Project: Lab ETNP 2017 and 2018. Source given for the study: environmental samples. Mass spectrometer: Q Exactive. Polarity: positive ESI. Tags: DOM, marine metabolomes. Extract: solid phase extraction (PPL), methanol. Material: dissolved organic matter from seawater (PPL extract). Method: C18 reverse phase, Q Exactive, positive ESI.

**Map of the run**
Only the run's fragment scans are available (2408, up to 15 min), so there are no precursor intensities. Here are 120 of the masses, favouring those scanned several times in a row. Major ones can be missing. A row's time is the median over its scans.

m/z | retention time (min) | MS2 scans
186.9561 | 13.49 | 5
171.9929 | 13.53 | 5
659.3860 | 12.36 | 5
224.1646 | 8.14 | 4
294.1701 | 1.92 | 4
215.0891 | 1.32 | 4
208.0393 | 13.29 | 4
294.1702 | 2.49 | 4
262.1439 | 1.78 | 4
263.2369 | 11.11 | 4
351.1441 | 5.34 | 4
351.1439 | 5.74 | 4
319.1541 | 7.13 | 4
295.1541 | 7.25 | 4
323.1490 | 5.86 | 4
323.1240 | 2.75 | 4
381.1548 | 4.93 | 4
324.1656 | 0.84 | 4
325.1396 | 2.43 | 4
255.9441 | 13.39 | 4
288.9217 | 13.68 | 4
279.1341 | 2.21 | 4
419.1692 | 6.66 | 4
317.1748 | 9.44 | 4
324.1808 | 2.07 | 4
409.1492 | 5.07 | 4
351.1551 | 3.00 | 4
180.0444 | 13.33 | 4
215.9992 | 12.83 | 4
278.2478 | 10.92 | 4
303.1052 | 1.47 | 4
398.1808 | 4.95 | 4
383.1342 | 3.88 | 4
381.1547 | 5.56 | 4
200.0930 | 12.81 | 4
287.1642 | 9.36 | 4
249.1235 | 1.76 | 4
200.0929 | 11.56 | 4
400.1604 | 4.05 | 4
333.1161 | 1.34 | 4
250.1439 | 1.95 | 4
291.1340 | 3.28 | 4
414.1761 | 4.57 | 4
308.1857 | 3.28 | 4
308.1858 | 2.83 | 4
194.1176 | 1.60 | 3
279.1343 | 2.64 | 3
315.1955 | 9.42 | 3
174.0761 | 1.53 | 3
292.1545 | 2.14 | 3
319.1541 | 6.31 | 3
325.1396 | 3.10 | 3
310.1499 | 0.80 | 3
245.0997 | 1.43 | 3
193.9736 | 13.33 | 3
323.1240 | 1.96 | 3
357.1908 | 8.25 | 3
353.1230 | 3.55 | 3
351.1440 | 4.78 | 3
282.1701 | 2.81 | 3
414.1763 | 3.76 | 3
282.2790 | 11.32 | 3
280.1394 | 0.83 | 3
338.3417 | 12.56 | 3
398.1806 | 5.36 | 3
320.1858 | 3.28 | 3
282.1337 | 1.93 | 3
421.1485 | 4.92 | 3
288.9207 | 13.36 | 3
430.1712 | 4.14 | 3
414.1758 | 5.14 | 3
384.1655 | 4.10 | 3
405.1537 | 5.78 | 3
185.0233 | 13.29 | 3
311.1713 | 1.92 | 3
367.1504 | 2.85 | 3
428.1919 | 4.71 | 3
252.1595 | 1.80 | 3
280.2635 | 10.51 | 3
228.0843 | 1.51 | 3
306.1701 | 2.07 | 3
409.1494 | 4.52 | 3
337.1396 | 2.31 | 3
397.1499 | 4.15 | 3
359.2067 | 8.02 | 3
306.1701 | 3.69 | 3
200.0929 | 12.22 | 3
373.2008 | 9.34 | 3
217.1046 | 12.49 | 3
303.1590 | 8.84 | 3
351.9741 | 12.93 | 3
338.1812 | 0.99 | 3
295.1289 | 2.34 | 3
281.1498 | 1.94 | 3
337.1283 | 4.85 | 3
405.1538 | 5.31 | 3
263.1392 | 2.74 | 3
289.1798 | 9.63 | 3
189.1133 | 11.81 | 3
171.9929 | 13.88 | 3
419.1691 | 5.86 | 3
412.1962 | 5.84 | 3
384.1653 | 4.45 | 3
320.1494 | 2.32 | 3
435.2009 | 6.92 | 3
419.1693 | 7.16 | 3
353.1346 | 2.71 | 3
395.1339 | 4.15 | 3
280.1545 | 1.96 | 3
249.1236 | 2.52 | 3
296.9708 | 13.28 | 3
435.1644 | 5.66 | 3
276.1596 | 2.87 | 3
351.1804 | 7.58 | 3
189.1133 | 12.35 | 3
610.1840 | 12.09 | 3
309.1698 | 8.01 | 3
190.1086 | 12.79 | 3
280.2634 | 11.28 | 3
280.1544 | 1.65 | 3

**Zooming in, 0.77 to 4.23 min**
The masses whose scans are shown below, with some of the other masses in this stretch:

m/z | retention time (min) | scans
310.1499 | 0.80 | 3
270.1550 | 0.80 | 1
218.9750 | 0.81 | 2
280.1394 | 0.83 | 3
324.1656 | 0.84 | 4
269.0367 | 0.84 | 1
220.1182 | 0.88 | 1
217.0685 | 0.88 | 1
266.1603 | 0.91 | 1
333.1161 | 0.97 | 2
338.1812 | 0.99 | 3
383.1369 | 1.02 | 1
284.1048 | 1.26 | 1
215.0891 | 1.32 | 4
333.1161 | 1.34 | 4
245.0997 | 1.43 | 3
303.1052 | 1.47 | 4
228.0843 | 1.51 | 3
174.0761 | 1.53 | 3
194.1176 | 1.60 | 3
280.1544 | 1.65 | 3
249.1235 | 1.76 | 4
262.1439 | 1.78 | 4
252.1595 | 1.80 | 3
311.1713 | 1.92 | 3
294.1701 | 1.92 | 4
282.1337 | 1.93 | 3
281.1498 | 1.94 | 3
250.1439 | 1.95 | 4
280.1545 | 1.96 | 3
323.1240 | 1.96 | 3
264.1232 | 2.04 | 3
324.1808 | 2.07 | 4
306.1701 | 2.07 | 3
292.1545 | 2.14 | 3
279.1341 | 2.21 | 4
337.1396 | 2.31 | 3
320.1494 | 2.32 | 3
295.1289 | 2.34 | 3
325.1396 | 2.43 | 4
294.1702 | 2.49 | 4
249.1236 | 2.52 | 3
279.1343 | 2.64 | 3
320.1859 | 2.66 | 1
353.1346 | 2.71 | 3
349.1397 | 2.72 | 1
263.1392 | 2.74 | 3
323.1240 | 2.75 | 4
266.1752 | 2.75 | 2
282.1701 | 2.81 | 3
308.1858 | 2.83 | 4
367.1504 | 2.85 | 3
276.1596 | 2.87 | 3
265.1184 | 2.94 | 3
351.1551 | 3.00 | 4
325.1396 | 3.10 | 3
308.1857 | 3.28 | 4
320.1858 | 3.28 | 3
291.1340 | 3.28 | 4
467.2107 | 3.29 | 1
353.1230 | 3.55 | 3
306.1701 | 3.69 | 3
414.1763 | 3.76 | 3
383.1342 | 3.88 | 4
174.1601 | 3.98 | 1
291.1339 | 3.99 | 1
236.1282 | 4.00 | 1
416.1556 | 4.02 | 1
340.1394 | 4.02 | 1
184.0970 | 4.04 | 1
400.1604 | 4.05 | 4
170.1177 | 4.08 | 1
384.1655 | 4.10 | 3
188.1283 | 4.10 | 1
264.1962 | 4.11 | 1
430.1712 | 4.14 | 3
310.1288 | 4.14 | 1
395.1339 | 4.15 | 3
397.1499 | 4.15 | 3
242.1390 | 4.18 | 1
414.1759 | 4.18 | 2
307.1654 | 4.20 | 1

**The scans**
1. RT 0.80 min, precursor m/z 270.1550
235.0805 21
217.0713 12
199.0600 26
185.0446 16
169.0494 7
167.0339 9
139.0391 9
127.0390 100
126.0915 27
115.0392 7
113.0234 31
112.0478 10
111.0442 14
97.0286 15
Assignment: Unknown.

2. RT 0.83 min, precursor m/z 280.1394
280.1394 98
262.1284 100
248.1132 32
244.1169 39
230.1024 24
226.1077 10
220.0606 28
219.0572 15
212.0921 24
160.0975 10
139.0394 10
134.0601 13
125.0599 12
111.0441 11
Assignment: C11H22NO7+; most likely C11H21NO7 as [M+H]+. No structure assigned.
Fragment ions:
280.1394 C11H22NO7+ precursor
262.1284 C11H20NO6+
248.1132 C10H18NO6+
230.1024 C10H16NO5+
226.1077 C11H16NO4+
212.0921 C10H14NO4+
160.0975 C7H14NO3+
139.0394 C7H7O3+
134.0601 C8H8NO+
125.0599 C7H9O2+
111.0441 C6H7O2+

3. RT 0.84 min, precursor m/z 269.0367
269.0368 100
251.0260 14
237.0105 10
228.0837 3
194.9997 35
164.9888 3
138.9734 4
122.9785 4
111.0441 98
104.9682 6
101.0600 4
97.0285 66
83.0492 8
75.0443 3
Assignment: Precursor loses H2O to 251.0260, CH4O to 237.0105. Formula candidates: C16H10ClO2+, score 0.33; C15H10O3P+, score 0.10.

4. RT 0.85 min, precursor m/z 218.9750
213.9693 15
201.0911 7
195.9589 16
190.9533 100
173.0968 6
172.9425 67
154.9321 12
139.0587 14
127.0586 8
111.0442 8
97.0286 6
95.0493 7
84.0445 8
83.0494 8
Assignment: Likely inorganic or metal-containing ion.

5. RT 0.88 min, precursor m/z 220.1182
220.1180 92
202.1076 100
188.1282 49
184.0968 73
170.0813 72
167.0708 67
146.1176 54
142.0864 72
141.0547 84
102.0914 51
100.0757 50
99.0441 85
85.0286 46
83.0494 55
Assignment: C9H18NO5+; most likely C9H17NO5 as [M+H]+. No structure assigned.
Fragment ions:
220.1180 C9H18NO5+ precursor
202.1076 C9H16NO4+
184.0968 C9H14NO3+
170.0813 C8H12NO3+
167.0708 C9H11O3+
146.1176 C7H16NO2+
142.0864 C7H12NO2+
141.0547 C7H9O3+
102.0914 C5H12NO+
100.0757 C5H10NO+
99.0441 C5H7O2+
85.0286 C4H5O2+
83.0494 C5H7O+

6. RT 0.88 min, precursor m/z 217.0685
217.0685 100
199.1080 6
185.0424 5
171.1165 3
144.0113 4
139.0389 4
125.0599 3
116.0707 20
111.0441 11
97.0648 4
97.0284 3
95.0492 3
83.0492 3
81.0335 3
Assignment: C7H14NaO6+; most likely C7H14O6 as [M+Na]+. No structure assigned.
Fragment ions:
217.0685 C7H14NaO6+ precursor
185.0424 C6H10NaO5+
139.0389 C7H7O3+
125.0599 C7H9O2+
111.0441 C6H7O2+
97.0648 C6H9O+
97.0284 C5H5O2+
95.0492 C6H7O+
83.0492 C5H7O+
81.0335 C5H5O+

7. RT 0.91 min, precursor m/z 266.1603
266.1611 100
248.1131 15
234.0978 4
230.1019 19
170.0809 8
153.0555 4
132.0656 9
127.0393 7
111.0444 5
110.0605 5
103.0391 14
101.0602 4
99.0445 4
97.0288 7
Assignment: Tentative composition C11H24NO6+.
Fragment ions:
266.1611 C11H24NO6+ precursor
170.0809 C8H12NO3+
153.0555 C8H9O3+
132.0656 C5H10NO3+
127.0393 C6H7O3+
111.0444 C6H7O2+
110.0605 C6H8NO+
103.0391 C4H7O3+
101.0602 C5H9O2+
99.0445 C5H7O2+
97.0288 C5H5O2+

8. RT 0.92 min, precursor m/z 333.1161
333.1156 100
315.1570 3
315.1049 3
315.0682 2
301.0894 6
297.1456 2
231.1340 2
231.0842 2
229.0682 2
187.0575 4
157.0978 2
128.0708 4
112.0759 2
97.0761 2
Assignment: Probably not a sample metabolite as such: calcium adduct ion, CaC12H25N2O4S+.

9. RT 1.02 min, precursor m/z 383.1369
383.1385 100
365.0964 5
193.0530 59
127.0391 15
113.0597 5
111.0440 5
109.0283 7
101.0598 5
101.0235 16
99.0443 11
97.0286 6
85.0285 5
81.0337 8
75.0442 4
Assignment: By mass alone: 127.0391 C6H7O3+, 113.0597 C6H9O2+, 111.0440 C6H7O2+, 109.0283 C6H5O2+, 101.0598 C5H9O2+, 101.0235 C4H5O3+, 99.0443 C5H7O2+, 97.0286 C5H5O2+, 85.0285 C4H5O2+, 81.0337 C5H5O+, 75.0442 C3H7O2+. Formula candidates: C15H27O9S+, score 0.16.

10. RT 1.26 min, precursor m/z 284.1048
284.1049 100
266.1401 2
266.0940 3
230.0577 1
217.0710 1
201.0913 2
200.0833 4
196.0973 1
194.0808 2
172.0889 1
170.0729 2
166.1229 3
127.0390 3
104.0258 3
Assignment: Probably not a sample metabolite as such: calcium adduct ion, CaC11H20N2O4+.

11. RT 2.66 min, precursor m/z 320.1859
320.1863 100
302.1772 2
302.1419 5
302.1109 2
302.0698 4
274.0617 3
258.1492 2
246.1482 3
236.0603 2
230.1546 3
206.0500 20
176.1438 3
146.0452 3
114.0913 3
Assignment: Tentative composition C18H26NO4+.

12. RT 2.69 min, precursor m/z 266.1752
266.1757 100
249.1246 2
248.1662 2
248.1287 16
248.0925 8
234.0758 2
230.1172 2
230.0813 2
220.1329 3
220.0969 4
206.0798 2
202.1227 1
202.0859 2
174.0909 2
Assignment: Tentative composition C15H24NO3+.

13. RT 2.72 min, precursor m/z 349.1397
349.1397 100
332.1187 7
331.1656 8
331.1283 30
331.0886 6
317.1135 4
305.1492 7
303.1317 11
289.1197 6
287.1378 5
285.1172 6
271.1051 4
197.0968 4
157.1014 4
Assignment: C17H21N2O6+; most likely C17H20N2O6 as [M+H]+. No structure assigned. A better scan would help confirm this.
Fragment ions:
349.1397 C17H21N2O6+ precursor
331.1283 C17H19N2O5+
317.1135 C16H17N2O5+
305.1492 C16H21N2O4+
271.1051 C12H17NO6+•
197.0968 C14H13O+
157.1014 C12H13+

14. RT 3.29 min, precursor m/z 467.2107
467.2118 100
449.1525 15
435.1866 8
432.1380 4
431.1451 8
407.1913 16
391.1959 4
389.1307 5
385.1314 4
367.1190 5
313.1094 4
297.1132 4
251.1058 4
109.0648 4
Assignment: By mass alone: 109.0648 C7H9O+.

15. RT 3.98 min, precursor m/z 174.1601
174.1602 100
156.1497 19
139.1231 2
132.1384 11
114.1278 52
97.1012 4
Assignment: C8H20N3O+; most likely C8H19N3O as [M+H]+. No structure assigned.
Fragment ions:
174.1602 C8H20N3O+ precursor
156.1497 C8H18N3+
132.1384 C7H18NO+
114.1278 C7H16N+
97.1012 C7H13+
Chance of each structure for C8H19N3O [M+H]+:
2-(6-hydroxyheptyl)guanidine, CC(O)CCCCCN=C(N)N: 9%
2-(3-hydroxyheptyl)guanidine, CCCCC(O)CCN=C(N)N: 8%
not listed: 83%

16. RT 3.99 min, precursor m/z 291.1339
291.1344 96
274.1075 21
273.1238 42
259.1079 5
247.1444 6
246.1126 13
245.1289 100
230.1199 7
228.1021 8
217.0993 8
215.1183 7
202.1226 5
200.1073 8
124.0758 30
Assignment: The ion is C15H19N2O4+.
Fragment ions:
291.1344 C15H19N2O4+ precursor
274.1075 C15H16NO4+
273.1238 C15H17N2O3+
259.1079 C14H15N2O3+
247.1444 C14H19N2O2+
246.1126 C14H16NO3+
245.1289 C14H17N2O2+
228.1021 C14H14NO2+
215.1183 C13H15N2O+
202.1226 C13H16NO+
200.1073 C13H14NO+
124.0758 C7H10NO+

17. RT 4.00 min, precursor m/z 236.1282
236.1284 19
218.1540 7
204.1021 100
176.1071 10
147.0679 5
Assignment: C13H18NO3+; most likely C13H17NO3 as [M+H]+. No structure assigned.
Fragment ions:
236.1284 C13H18NO3+ precursor
204.1021 C12H14NO2+
176.1071 C11H14NO+

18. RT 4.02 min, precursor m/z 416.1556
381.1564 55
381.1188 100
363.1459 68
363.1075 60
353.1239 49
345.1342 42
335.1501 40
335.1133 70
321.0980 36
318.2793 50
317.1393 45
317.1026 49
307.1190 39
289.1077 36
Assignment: C18H26NO10+; most likely C18H22O10 as [M+NH4]+. No structure assigned.
Fragment ions:
381.1188 C18H21O9+
363.1075 C18H19O8+
353.1239 C17H21O8+
335.1133 C17H19O7+
321.0980 C16H17O7+
317.1026 C17H17O6+
289.1077 C16H17O5+

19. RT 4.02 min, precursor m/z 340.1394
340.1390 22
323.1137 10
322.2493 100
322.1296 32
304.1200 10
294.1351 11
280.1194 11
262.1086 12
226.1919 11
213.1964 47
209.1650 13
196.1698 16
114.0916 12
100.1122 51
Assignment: Tentative composition C16H22NO7+. A better scan would help confirm this.

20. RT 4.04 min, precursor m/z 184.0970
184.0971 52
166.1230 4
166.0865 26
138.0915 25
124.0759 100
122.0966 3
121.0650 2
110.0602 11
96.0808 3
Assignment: The ion is C9H14NO3+.
Fragment ions:
184.0971 C9H14NO3+ precursor
166.0865 C9H12NO2+
138.0915 C8H12NO+
124.0759 C7H10NO+
110.0602 C6H8NO+

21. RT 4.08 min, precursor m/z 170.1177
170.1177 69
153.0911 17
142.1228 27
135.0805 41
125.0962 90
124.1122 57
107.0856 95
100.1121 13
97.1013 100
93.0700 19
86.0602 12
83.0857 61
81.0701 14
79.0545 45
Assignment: The ion is C9H16NO2+.
Fragment ions:
170.1177 C9H16NO2+ precursor
153.0911 C9H13O2+
142.1228 C8H16NO+
135.0805 C9H11O+
125.0962 C8H13O+
124.1122 C8H14N+
107.0856 C8H11+
100.1121 C6H14N+
97.1013 C7H13+
93.0700 C7H9+
86.0602 C4H8NO+
83.0857 C6H11+
81.0701 C6H9+
79.0545 C6H7+

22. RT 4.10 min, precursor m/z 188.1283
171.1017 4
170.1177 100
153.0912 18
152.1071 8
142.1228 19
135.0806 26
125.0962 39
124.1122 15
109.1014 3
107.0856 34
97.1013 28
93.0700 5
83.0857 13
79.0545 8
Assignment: [M+H]+ of C9H17NO3; best candidate, uncertain: 9-amino-9-oxononanoic acid, NC(=O)CCCCCCCC(=O)O. Class: Fatty Acyls.
Fragment ions:
171.1017 C9H15O3+
170.1177 C9H16NO2+
153.0912 C9H13O2+
152.1071 C9H14NO+
142.1228 C8H16NO+
135.0806 C9H11O+
125.0962 C8H13O+
124.1122 C8H14N+
107.0856 C8H11+
97.1013 C7H13+
93.0700 C7H9+
83.0857 C6H11+
79.0545 C6H7+
Chance of each structure for C9H17NO3 [M+H]+:
9-amino-9-oxononanoic acid, NC(=O)CCCCCCCC(=O)O: 53%
8-amino-7-oxononanoic acid, CC(N)C(=O)CCCCCC(=O)O: 7%
8-amino-2-methyl-8-oxooctanoic acid, CC(CCCCCC(N)=O)C(=O)O: 5%
not listed: 35%

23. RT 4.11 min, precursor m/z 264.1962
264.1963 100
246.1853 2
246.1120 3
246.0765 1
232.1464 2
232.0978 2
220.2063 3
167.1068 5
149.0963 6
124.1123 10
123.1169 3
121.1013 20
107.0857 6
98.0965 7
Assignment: The ion is C16H26NO2+.
Fragment ions:
264.1963 C16H26NO2+ precursor
246.1853 C16H24NO+
232.1464 C15H20O2+•
220.2063 C15H26N+
167.1068 C10H15O2+
149.0963 C10H13O+
124.1123 C8H14N+
123.1169 C9H15+
121.1013 C9H13+
107.0857 C8H11+
98.0965 C6H12N+

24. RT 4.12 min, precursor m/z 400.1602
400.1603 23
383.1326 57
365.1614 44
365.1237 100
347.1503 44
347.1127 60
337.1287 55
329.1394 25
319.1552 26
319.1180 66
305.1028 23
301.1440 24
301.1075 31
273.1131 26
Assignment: C18H26NO9+; most likely C18H22O9 as [M+NH4]+. No structure assigned.
Fragment ions:
400.1603 C18H26NO9+ precursor
383.1326 C18H23O9+
365.1237 C18H21O8+
347.1127 C18H19O7+
337.1287 C17H21O7+
319.1180 C17H19O6+
305.1028 C16H17O6+
301.1075 C17H17O5+
273.1131 C16H17O4+

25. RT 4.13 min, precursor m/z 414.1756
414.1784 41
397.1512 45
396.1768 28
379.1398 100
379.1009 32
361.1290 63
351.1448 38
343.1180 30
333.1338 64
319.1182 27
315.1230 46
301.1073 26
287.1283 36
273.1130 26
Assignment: C19H28NO9+; most likely C19H24O9 as [M+NH4]+. No structure assigned.
Fragment ions:
414.1784 C19H28NO9+ precursor
379.1398 C19H23O8+
361.1290 C19H21O7+
351.1448 C18H23O7+
343.1180 C19H19O6+
333.1338 C18H21O6+
319.1182 C17H19O6+
315.1230 C18H19O5+
301.1073 C17H17O5+
287.1283 C17H19O4+
273.1130 C16H17O4+

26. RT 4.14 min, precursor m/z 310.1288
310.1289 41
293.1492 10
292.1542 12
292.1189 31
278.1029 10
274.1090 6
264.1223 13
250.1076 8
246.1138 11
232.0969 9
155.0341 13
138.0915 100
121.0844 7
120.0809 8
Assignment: The ion is C15H20NO6+.
Fragment ions:
310.1289 C15H20NO6+ precursor
292.1189 C15H18NO5+
278.1029 C14H16NO5+
264.1223 C14H18NO4+
250.1076 C13H16NO4+
232.0969 C13H14NO3+
155.0341 C7H7O4+
138.0915 C8H12NO+
120.0809 C8H10N+

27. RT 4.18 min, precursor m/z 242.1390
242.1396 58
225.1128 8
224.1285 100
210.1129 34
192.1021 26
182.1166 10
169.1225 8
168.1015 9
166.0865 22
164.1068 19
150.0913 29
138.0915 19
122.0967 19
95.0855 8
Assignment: C12H20NO4+; most likely C12H19NO4 as [M+H]+. No structure assigned.
Fragment ions:
242.1396 C12H20NO4+ precursor
225.1128 C12H17O4+
224.1285 C12H18NO3+
210.1129 C11H16NO3+
192.1021 C11H14NO2+
169.1225 C10H17O2+
168.1015 C9H14NO2+
166.0865 C9H12NO2+
164.1068 C10H14NO+
150.0913 C9H12NO+
138.0915 C8H12NO+
122.0967 C8H12N+
95.0855 C7H11+

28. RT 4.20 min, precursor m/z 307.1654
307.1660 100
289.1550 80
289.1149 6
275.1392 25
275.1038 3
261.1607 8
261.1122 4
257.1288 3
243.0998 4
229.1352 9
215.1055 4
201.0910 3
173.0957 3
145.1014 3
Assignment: C16H23N2O4+; most likely C16H22N2O4 as [M+H]+. No structure assigned.
Fragment ions:
307.1660 C16H23N2O4+ precursor
289.1550 C16H21N2O3+
275.1392 C15H19N2O3+
261.1607 C15H21N2O2+
261.1122 C15H17O4+
257.1288 C15H17N2O2+
201.0910 C13H13O2+
173.0957 C12H13O+

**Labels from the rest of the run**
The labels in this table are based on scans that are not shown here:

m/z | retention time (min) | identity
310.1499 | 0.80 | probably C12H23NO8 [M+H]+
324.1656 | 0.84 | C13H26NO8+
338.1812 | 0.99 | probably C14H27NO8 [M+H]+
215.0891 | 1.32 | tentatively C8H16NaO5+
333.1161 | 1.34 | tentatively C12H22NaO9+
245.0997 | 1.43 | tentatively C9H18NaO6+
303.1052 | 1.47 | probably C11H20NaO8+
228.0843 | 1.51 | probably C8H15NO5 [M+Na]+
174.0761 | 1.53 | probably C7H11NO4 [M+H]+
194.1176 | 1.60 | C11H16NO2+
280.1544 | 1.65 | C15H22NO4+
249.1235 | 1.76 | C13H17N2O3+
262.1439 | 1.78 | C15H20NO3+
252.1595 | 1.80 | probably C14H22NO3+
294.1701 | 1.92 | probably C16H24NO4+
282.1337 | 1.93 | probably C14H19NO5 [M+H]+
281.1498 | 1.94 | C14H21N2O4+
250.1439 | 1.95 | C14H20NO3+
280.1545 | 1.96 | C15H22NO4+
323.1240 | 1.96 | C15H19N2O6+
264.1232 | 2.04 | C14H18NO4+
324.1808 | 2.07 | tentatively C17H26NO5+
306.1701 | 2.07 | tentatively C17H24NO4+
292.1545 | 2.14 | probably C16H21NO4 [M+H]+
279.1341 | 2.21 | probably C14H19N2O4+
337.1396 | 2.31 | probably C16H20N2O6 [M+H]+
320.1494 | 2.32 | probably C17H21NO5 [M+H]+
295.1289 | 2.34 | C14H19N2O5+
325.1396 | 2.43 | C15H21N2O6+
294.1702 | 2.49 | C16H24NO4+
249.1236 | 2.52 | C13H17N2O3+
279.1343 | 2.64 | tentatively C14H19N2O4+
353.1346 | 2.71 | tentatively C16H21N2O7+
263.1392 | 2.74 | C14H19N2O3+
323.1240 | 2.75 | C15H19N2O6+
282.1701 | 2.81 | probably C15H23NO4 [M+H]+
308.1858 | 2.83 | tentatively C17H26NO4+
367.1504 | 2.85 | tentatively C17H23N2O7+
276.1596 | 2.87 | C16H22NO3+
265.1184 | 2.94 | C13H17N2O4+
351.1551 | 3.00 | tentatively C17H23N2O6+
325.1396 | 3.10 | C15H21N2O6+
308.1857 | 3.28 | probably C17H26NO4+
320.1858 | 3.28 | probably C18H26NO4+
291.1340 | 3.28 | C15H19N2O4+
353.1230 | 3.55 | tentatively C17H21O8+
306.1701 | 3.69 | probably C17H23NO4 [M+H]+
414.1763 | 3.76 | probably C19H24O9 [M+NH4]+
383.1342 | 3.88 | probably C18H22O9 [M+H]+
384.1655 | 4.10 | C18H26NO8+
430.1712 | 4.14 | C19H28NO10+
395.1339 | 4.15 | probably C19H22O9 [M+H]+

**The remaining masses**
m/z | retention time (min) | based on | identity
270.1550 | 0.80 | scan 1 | unknown
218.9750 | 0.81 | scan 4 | probably an inorganic or metal-containing ion
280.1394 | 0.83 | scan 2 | probably C11H21NO7 [M+H]+
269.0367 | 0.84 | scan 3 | unknown
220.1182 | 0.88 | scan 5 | probably C9H17NO5 [M+H]+
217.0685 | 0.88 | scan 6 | probably C7H14O6 [M+Na]+
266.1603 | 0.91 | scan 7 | tentatively C11H24NO6+
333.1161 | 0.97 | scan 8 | probably a calcium adduct ion
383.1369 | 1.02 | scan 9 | unknown
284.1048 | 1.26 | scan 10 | probably a calcium adduct ion
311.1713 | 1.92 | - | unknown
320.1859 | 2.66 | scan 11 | tentatively C18H26NO4+
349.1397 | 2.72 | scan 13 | probably C17H20N2O6 [M+H]+
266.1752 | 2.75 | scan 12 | tentatively C15H24NO3+
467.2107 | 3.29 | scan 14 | unknown
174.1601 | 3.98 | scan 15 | probably C8H19N3O [M+H]+
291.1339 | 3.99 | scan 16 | C15H19N2O4+
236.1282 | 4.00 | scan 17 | probably C13H17NO3 [M+H]+
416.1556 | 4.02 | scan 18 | probably C18H22O10 [M+NH4]+
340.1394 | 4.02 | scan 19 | tentatively C16H22NO7+
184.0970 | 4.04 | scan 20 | C9H14NO3+
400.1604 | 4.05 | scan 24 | probably C18H22O9 [M+NH4]+
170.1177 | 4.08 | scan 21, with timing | probably [M+H-H2O]+ of the molecule that gives 188.1283 (tentatively 9-amino-9-oxononanoic acid)
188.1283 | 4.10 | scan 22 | tentatively 9-amino-9-oxononanoic acid, C9H17NO3 [M+H]+
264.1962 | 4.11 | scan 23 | C16H26NO2+
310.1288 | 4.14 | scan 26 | C15H20NO6+
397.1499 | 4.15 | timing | probably [M+H]+ of the molecule that gives 414.1759 (C19H24O9)
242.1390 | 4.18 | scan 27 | probably C12H19NO4 [M+H]+
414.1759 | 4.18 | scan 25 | probably C19H24O9 [M+NH4]+
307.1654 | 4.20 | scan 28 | probably C16H22N2O4 [M+H]+

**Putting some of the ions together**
- At 4.10 min, 2 masses probably come from one molecule, tentatively 9-amino-9-oxononanoic acid (C9H17NO3): 188.1283 [M+H]+ and 170.1177 [M+H-H2O]+.
- At 4.18 min, 2 masses probably come from one molecule, C19H24O9: 414.1759 [M+NH4]+ and 397.1499 [M+H]+.